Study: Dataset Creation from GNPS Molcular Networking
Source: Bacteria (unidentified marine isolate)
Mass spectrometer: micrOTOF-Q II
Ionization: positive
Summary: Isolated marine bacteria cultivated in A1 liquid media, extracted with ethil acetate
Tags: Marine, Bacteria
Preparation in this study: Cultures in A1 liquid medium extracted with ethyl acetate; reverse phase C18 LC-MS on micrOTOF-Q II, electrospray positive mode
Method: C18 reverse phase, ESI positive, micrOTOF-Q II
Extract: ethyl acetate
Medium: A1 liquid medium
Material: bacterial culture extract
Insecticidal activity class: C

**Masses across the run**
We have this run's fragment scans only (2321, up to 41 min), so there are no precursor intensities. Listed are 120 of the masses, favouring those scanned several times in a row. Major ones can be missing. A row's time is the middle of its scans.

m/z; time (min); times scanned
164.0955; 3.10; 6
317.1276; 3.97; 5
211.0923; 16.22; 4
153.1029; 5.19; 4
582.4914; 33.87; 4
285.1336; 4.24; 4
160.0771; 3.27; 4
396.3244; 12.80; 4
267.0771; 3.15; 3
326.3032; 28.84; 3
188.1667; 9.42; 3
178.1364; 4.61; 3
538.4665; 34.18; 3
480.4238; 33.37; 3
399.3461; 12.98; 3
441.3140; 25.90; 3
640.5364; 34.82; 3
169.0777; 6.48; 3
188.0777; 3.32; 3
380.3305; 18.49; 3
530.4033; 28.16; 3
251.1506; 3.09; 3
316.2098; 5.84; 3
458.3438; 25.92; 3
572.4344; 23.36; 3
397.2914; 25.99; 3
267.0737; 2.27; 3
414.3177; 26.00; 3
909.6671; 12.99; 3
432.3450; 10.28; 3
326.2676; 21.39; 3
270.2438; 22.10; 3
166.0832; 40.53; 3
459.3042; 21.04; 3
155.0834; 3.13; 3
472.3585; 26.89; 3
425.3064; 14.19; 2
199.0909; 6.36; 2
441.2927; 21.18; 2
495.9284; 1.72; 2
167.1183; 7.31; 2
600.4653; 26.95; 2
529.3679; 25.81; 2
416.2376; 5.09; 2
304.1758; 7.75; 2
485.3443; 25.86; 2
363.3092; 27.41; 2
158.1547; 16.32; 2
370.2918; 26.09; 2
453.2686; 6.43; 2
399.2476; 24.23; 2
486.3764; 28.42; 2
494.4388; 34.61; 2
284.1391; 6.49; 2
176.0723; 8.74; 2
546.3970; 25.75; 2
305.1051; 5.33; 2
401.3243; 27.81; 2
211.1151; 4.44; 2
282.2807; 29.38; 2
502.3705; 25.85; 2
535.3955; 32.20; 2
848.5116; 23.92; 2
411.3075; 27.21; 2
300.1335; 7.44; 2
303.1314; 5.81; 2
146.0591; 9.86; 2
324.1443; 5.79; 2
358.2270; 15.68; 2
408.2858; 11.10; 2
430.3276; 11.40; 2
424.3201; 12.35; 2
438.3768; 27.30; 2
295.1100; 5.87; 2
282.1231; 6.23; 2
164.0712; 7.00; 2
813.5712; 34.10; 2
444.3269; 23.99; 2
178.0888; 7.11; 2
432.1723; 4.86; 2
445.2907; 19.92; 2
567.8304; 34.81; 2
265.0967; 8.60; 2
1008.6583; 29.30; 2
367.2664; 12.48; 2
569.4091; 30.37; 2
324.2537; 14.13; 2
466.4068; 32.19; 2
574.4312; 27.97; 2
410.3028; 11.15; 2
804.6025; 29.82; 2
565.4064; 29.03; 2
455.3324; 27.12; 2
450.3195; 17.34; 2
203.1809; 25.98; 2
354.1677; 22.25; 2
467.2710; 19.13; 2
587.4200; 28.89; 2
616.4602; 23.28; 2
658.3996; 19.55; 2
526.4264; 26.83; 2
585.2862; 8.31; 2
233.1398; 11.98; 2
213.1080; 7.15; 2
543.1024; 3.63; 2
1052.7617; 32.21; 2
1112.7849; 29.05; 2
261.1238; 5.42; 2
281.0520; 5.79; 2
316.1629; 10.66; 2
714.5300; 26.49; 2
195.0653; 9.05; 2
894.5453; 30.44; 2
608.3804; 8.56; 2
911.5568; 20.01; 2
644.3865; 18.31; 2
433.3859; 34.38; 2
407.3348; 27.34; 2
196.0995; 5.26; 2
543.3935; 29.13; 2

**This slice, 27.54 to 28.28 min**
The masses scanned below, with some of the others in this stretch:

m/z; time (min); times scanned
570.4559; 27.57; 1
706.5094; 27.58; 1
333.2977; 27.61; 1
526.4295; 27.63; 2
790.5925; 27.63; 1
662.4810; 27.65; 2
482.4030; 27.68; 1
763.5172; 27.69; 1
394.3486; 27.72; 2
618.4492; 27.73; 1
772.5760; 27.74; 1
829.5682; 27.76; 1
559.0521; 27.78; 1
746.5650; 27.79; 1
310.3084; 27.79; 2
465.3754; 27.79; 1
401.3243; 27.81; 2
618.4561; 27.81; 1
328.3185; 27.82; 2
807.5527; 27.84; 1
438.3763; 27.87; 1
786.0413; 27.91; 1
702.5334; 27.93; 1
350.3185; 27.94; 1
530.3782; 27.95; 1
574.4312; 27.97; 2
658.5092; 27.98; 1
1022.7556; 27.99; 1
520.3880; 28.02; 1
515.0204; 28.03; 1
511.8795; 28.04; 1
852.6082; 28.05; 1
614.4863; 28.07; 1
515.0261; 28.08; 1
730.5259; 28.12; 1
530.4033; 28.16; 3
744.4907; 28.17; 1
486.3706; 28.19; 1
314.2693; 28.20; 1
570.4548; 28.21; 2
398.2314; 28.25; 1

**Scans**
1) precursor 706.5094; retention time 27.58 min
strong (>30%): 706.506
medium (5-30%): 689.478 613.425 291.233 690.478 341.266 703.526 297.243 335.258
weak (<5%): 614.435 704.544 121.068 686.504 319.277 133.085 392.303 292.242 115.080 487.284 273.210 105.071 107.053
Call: Mass differences fit NH3 to 689.478, HF to 686.504. Formula: undetermined. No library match.

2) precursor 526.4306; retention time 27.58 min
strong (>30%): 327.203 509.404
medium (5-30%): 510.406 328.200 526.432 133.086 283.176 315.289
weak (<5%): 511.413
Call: Ion C27H60NO8+, likely [M+NH4]+ of C27H56O8; structure open. Class: Organooxygen compounds.
Chance of each structure for C27H56O8 [M+NH4]+:
- CCCCCCCCCCCCCOCCOCCOCCOCCOCCOCCOCCO, p=0.13
- CC(C)CCCCCCCCCCOCCOCCOCCOCCOCCOCCOCCO, p=0.08
- other, p=0.79
Peak assignments:
- 526.432: precursor
- 509.404: C27H57O8+ loss of NH3
- 327.203: C14H31O8+ loss of C13H29N
- 283.176: C12H27O7+

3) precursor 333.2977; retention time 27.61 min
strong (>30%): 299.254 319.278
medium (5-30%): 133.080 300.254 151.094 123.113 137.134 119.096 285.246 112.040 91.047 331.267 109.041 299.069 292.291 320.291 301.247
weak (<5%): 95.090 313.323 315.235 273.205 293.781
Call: By mass alone: 112.040 C5H6NO2+. Formula: undetermined. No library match.

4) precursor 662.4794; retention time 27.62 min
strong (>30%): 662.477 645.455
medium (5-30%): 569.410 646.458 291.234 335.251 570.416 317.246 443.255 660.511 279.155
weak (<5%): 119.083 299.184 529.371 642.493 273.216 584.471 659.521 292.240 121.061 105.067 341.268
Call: Best ion formula, uncertain: C35H68NO10+.
Peak assignments:
- 662.477: precursor
- 645.455: C35H65O10+ loss of NH3
- 529.371: C29H53O8+ loss of C6H15NO2
- 341.268: C20H37O4+
- 317.246: C21H33O2+
- 299.184: C16H27O5+
- 291.234: C19H31O2+
- 279.155: C16H23O4+
- 119.083: C9H11+

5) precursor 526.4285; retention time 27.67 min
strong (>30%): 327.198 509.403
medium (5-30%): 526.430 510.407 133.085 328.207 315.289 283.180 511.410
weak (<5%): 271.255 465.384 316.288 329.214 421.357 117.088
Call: Ion C27H60NO8+, likely [M+NH4]+ of C27H56O8; structure open. Class: Organooxygen compounds.
Chance of each structure for C27H56O8 [M+NH4]+:
- CCCCCCCCCCCCCOCCOCCOCCOCCOCCOCCOCCO, p=0.13
- CC(C)CCCCCCCCCCOCCOCCOCCOCCOCCOCCOCCO, p=0.08
- other, p=0.79
Peak assignments:
- 526.430: precursor
- 509.403: C27H57O8+ loss of NH3
- 327.198: C14H31O8+ loss of C13H29N

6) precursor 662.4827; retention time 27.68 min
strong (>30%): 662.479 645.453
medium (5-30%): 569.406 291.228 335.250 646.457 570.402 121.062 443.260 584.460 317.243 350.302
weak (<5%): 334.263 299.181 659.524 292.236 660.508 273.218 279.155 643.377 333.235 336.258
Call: Best ion formula, uncertain: C35H68NO10+.
Peak assignments:
- 662.479: precursor
- 645.453: C35H65O10+ loss of NH3
- 569.406: C32H57O8+
- 350.302: C22H40NO2+
- 317.243: C21H33O2+
- 291.228: C19H31O2+
- 279.155: C16H23O4+
- 273.218: C19H29O+

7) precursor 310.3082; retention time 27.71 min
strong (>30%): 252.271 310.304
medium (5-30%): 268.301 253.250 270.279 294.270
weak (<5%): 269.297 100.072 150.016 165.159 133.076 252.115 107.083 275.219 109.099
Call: Best ion formula, uncertain: C20H40NO+. Another ion of the same compound would help confirm this. Some main peaks are unassigned, so the spectrum may be mixed.

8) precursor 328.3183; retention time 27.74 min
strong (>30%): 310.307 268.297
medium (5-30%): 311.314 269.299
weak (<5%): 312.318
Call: Ion C20H42NO2+, likely [M+H]+ of C20H41NO2; structure open.
Chance of each structure for C20H41NO2 [M+H]+:
- N-[(2S,3R)-3-hydroxyoctadecan-2-yl]acetamide, CCCCCCCCCCCCCCCC(O)C(C)NC(C)=O, p=0.10
- N-(18-hydroxyoctadecyl)acetamide, CC(=O)NCCCCCCCCCCCCCCCCCCO, p=0.07
- NAE 18:0, CCCCCCCCCCCCCCCCCC(=O)NCCO, p=0.04
- other, p=0.79
Peak assignments:
- 310.307: C20H40NO+ loss of H2O
- 268.297: C18H38N+ loss of C2H4O2

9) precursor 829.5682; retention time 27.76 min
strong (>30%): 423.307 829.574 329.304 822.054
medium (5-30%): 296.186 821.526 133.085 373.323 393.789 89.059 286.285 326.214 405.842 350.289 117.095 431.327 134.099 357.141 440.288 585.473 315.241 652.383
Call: By mass alone: 89.059 C4H9O2+. Formula: undetermined. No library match.

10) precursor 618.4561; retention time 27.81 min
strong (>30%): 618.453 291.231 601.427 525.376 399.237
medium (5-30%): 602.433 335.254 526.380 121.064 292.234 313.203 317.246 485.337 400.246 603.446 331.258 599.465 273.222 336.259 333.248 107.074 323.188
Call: Ion C33H64NO9+, likely [M+NH4]+ of C33H60O9; structure open.
Peak assignments:
- 618.453: precursor
- 601.427: C33H61O9+ loss of NH3
- 525.376: C30H53O7+
- 335.254: C21H35O3+
- 331.258: C22H35O2+
- 317.246: C21H33O2+
- 291.231: C19H31O2+
- 273.222: C19H29O+
- 121.064: C8H9O+

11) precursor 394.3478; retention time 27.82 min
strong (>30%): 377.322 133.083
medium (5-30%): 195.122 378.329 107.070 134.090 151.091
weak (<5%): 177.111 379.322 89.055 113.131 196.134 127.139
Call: Best ion formula, uncertain: C21H48NO5+. Class: Organooxygen compounds.
Chance of each structure for C21H44O5 [M+NH4]+:
- 2-[2-[2-(2-tridecoxyethoxy)ethoxy]ethoxy]ethanol, CCCCCCCCCCCCCOCCOCCOCCOCCO, p=0.11
- other, p=0.89
Peak assignments:
- 377.322: C21H45O5+ loss of NH3
- 195.122: C8H19O5+ loss of C13H29N
- 107.070: C4H11O3+

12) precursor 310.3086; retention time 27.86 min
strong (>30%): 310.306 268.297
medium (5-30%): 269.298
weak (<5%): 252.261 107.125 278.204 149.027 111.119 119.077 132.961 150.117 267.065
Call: Appears at about the same time as scan 8, and the two masses fit one molecule, C20H41NO2, as [M+H]+ there and [M+H-H2O]+ here. That would make the ion C20H40NO+.
Peak assignments:
- 310.306: precursor
- 268.297: C18H38N+ loss of C2H2O

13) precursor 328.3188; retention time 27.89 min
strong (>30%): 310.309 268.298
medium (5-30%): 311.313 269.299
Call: Ion C20H42NO2+, likely [M+H]+ of C20H41NO2; structure open.
Chance of each structure for C20H41NO2 [M+H]+:
- N-(18-hydroxyoctadecyl)acetamide, CC(=O)NCCCCCCCCCCCCCCCCCCO, p=0.12
- other, p=0.88
Peak assignments:
- 310.309: C20H40NO+ loss of H2O
- 268.298: C18H38N+ loss of C2H4O2

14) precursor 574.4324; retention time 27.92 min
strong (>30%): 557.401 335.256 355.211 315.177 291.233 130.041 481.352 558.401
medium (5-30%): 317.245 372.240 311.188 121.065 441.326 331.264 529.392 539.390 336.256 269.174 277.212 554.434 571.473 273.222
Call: Best ion formula, uncertain: C31H60NO8+.
Peak assignments:
- 558.401: C30H56NO8+ loss of CH4
- 557.401: C31H57O8+ loss of NH3
- 539.390: C31H55O7+ loss of H2O + NH3
- 481.352: C28H49O6+
- 372.240: C19H34NO6+
- 315.177: C16H27O6+
- 291.233: C19H31O2+
- 277.212: C18H29O2+
- 273.222: C19H29O+
- 269.174: C15H25O4+
- 121.065: C8H9O+

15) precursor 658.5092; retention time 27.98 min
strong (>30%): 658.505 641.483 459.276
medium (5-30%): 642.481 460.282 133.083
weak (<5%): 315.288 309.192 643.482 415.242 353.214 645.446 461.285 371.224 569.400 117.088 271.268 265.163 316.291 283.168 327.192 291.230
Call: Best ion formula, uncertain: C33H72NO11+. Class: Organooxygen compounds.
Peak assignments:
- 658.505: precursor
- 642.481: C32H68NO11+ loss of CH4
- 641.483: C33H69O11+ loss of NH3
- 459.276: C20H43O11+ loss of C13H29N
- 371.224: C16H35O9+
- 353.214: C16H33O8+
- 315.288: C19H39O3+
- 265.163: C12H25O6+

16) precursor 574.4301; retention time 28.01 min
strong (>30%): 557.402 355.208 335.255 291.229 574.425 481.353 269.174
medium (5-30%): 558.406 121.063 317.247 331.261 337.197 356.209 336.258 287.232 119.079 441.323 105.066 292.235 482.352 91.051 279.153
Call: Best ion formula, uncertain: C31H60NO8+.

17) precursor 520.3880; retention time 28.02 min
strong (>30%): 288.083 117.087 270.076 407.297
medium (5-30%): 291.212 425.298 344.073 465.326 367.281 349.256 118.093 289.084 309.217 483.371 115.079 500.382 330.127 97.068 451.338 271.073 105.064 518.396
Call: Mass differences fit HF to 500.382. By mass alone: 105.064 C3H9N2O2+. Formula: undetermined. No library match.

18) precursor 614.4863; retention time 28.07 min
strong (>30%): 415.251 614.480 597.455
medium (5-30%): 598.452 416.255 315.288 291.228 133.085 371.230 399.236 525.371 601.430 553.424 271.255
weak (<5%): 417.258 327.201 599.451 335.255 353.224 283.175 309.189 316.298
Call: Best ion formula, uncertain: C31H68NO10+. Class: Organooxygen compounds. A better scan would help confirm this.
Peak assignments:
- 614.480: precursor
- 598.452: C30H64NO10+ loss of CH4
- 597.455: C31H65O10+ loss of NH3
- 553.424: C29H61O9+ loss of C2H7NO
- 415.251: C18H39O10+ loss of C13H29N
- 371.230: C16H35O9+
- 327.201: C14H31O8+
- 315.288: C19H39O3+
- 291.228: C19H31O2+
- 133.085: C6H13O3+

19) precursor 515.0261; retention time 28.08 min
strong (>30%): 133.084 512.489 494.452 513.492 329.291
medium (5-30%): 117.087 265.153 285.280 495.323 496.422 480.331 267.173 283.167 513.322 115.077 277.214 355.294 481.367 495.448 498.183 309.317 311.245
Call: By mass alone: 115.077 C6H11O2+. Formula: undetermined. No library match.

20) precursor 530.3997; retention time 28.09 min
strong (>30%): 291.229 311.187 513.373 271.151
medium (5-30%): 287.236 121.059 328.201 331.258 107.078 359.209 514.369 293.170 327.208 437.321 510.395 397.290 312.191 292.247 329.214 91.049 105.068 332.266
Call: Best ion formula, uncertain: C29H56NO7+. A better scan would help confirm this.
Peak assignments:
- 514.369: C28H52NO7+ loss of CH4
- 513.373: C29H53O7+ loss of NH3
- 437.321: C26H45O5+
- 397.290: C23H41O5+ loss of C6H15NO2
- 359.209: C18H31O7+ loss of C11H25N
- 292.247: C15H34NO4+
- 291.229: C19H31O2+
- 287.236: C20H31O+
- 271.151: C14H23O5+
- 105.068: C8H9+

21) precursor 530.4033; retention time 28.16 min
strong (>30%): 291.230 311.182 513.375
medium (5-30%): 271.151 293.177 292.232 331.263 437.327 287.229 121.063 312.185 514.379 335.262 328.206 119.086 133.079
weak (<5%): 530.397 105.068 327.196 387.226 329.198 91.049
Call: Best ion formula, uncertain: C29H56NO7+.
Peak assignments:
- 530.397: precursor
- 513.375: C29H53O7+ loss of NH3
- 437.327: C26H45O5+
- 291.230: C19H31O2+
- 271.151: C14H23O5+
- 121.063: C8H9O+
- 119.086: C9H11+
- 105.068: C8H9+

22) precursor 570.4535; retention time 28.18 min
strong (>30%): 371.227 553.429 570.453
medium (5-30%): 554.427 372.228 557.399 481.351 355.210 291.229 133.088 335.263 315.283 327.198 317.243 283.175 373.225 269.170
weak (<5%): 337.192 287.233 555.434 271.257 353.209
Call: Best ion formula, uncertain: C29H64NO9+. Class: Organooxygen compounds.
Peak assignments:
- 570.453: precursor
- 554.427: C28H60NO9+ loss of CH4
- 553.429: C29H61O9+ loss of NH3
- 371.227: C16H35O9+ loss of C13H29N
- 327.198: C14H31O8+
- 291.229: C19H31O2+
- 283.175: C12H27O7+
- 269.170: C15H25O4+

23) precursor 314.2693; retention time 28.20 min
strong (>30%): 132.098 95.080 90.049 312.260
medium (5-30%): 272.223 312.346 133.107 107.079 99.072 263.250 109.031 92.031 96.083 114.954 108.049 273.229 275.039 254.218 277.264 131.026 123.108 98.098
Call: Best ion formula, uncertain: C18H36NO3+. Some main peaks are unassigned, so the spectrum may be mixed.

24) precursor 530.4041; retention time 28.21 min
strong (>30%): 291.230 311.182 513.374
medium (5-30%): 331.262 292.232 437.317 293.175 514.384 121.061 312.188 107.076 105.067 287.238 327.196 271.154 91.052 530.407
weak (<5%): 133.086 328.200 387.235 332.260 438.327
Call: Best ion formula, uncertain: C29H56NO7+.
Peak assignments:
- 530.407: precursor
- 513.374: C29H53O7+ loss of NH3
- 291.230: C19H31O2+
- 287.238: C20H31O+
- 271.154: C14H23O5+

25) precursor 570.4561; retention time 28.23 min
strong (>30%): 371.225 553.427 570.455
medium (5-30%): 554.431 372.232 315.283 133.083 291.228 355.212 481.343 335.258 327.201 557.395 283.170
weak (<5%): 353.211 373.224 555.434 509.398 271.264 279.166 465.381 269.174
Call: Ion C29H64NO9+, likely [M+NH4]+ of C29H60O9; structure open. Class: Organooxygen compounds.
Chance of each structure for C29H60O9 [M+NH4]+:
- CCCCCCCCCCCCCOCCOCCOCCOCCOCCOCCOCCOCCO, p=0.24
- other, p=0.76
Peak assignments:
- 570.455: precursor
- 553.427: C29H61O9+ loss of NH3
- 371.225: C16H35O9+ loss of C13H29N
- 327.201: C14H31O8+
- 291.228: C19H31O2+

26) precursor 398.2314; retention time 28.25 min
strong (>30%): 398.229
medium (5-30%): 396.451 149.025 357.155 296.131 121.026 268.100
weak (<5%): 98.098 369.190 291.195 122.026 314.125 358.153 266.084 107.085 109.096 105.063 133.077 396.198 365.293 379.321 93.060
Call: Best ion formula, uncertain: C24H32NO4+.

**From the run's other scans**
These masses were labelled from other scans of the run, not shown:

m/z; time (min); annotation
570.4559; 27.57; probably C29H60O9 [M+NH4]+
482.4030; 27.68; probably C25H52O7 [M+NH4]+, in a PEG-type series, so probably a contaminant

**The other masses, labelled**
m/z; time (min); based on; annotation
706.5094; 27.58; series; likely a PEG-type polymer or detergent, one of a series with steps of C2H4O
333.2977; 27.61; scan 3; unlabelled
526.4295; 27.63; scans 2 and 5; probably C27H56O8 [M+NH4]+, in a PEG-type series, so probably a contaminant
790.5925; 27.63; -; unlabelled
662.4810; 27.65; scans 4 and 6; tentatively C35H68NO10+, in a PEG-type series, so probably a contaminant
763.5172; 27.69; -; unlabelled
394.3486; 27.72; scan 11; tentatively C21H48NO5+, in a PEG-type series, so probably a contaminant
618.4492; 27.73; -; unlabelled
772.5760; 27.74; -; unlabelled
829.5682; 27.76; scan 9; unlabelled
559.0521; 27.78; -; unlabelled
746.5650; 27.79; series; likely a PEG-type polymer or detergent, one of a series with steps of C2H4O
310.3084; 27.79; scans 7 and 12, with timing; probably [M+H-H2O]+ of the molecule that gives 328.3185 (C20H41NO2)
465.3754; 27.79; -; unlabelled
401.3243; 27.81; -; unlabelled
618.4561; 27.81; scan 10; probably C33H60O9 [M+NH4]+, in a PEG-type series, so probably a contaminant
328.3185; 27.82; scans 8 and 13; probably C20H41NO2 [M+H]+
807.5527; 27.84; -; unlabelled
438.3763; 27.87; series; likely a PEG-type polymer or detergent, one of a series with steps of C2H4O
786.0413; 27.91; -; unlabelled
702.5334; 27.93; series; likely a PEG-type polymer or detergent, one of a series with steps of C2H4O
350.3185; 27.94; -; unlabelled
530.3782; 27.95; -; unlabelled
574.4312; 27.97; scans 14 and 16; tentatively C31H60NO8+, in a PEG-type series, so probably a contaminant
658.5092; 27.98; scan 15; tentatively C33H72NO11+
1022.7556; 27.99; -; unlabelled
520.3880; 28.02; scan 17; unlabelled
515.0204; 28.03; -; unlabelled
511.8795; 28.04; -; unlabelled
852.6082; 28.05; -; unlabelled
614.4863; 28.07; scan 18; tentatively C31H68NO10+
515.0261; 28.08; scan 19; unlabelled
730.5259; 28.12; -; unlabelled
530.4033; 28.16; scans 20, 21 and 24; tentatively C29H56NO7+, in a PEG-type series, so probably a contaminant
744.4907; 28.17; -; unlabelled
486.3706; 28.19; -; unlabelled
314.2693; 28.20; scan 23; tentatively C18H36NO3+ (the spectrum may be mixed)
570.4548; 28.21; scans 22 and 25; probably C29H60O9 [M+NH4]+, in a PEG-type series, so probably a contaminant
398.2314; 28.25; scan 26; tentatively C24H32NO4+

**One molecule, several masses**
- At 27.82 min, 2 masses probably come from one molecule, C20H41NO2: 328.3185 [M+H]+ and 310.3084 [M+H-H2O]+.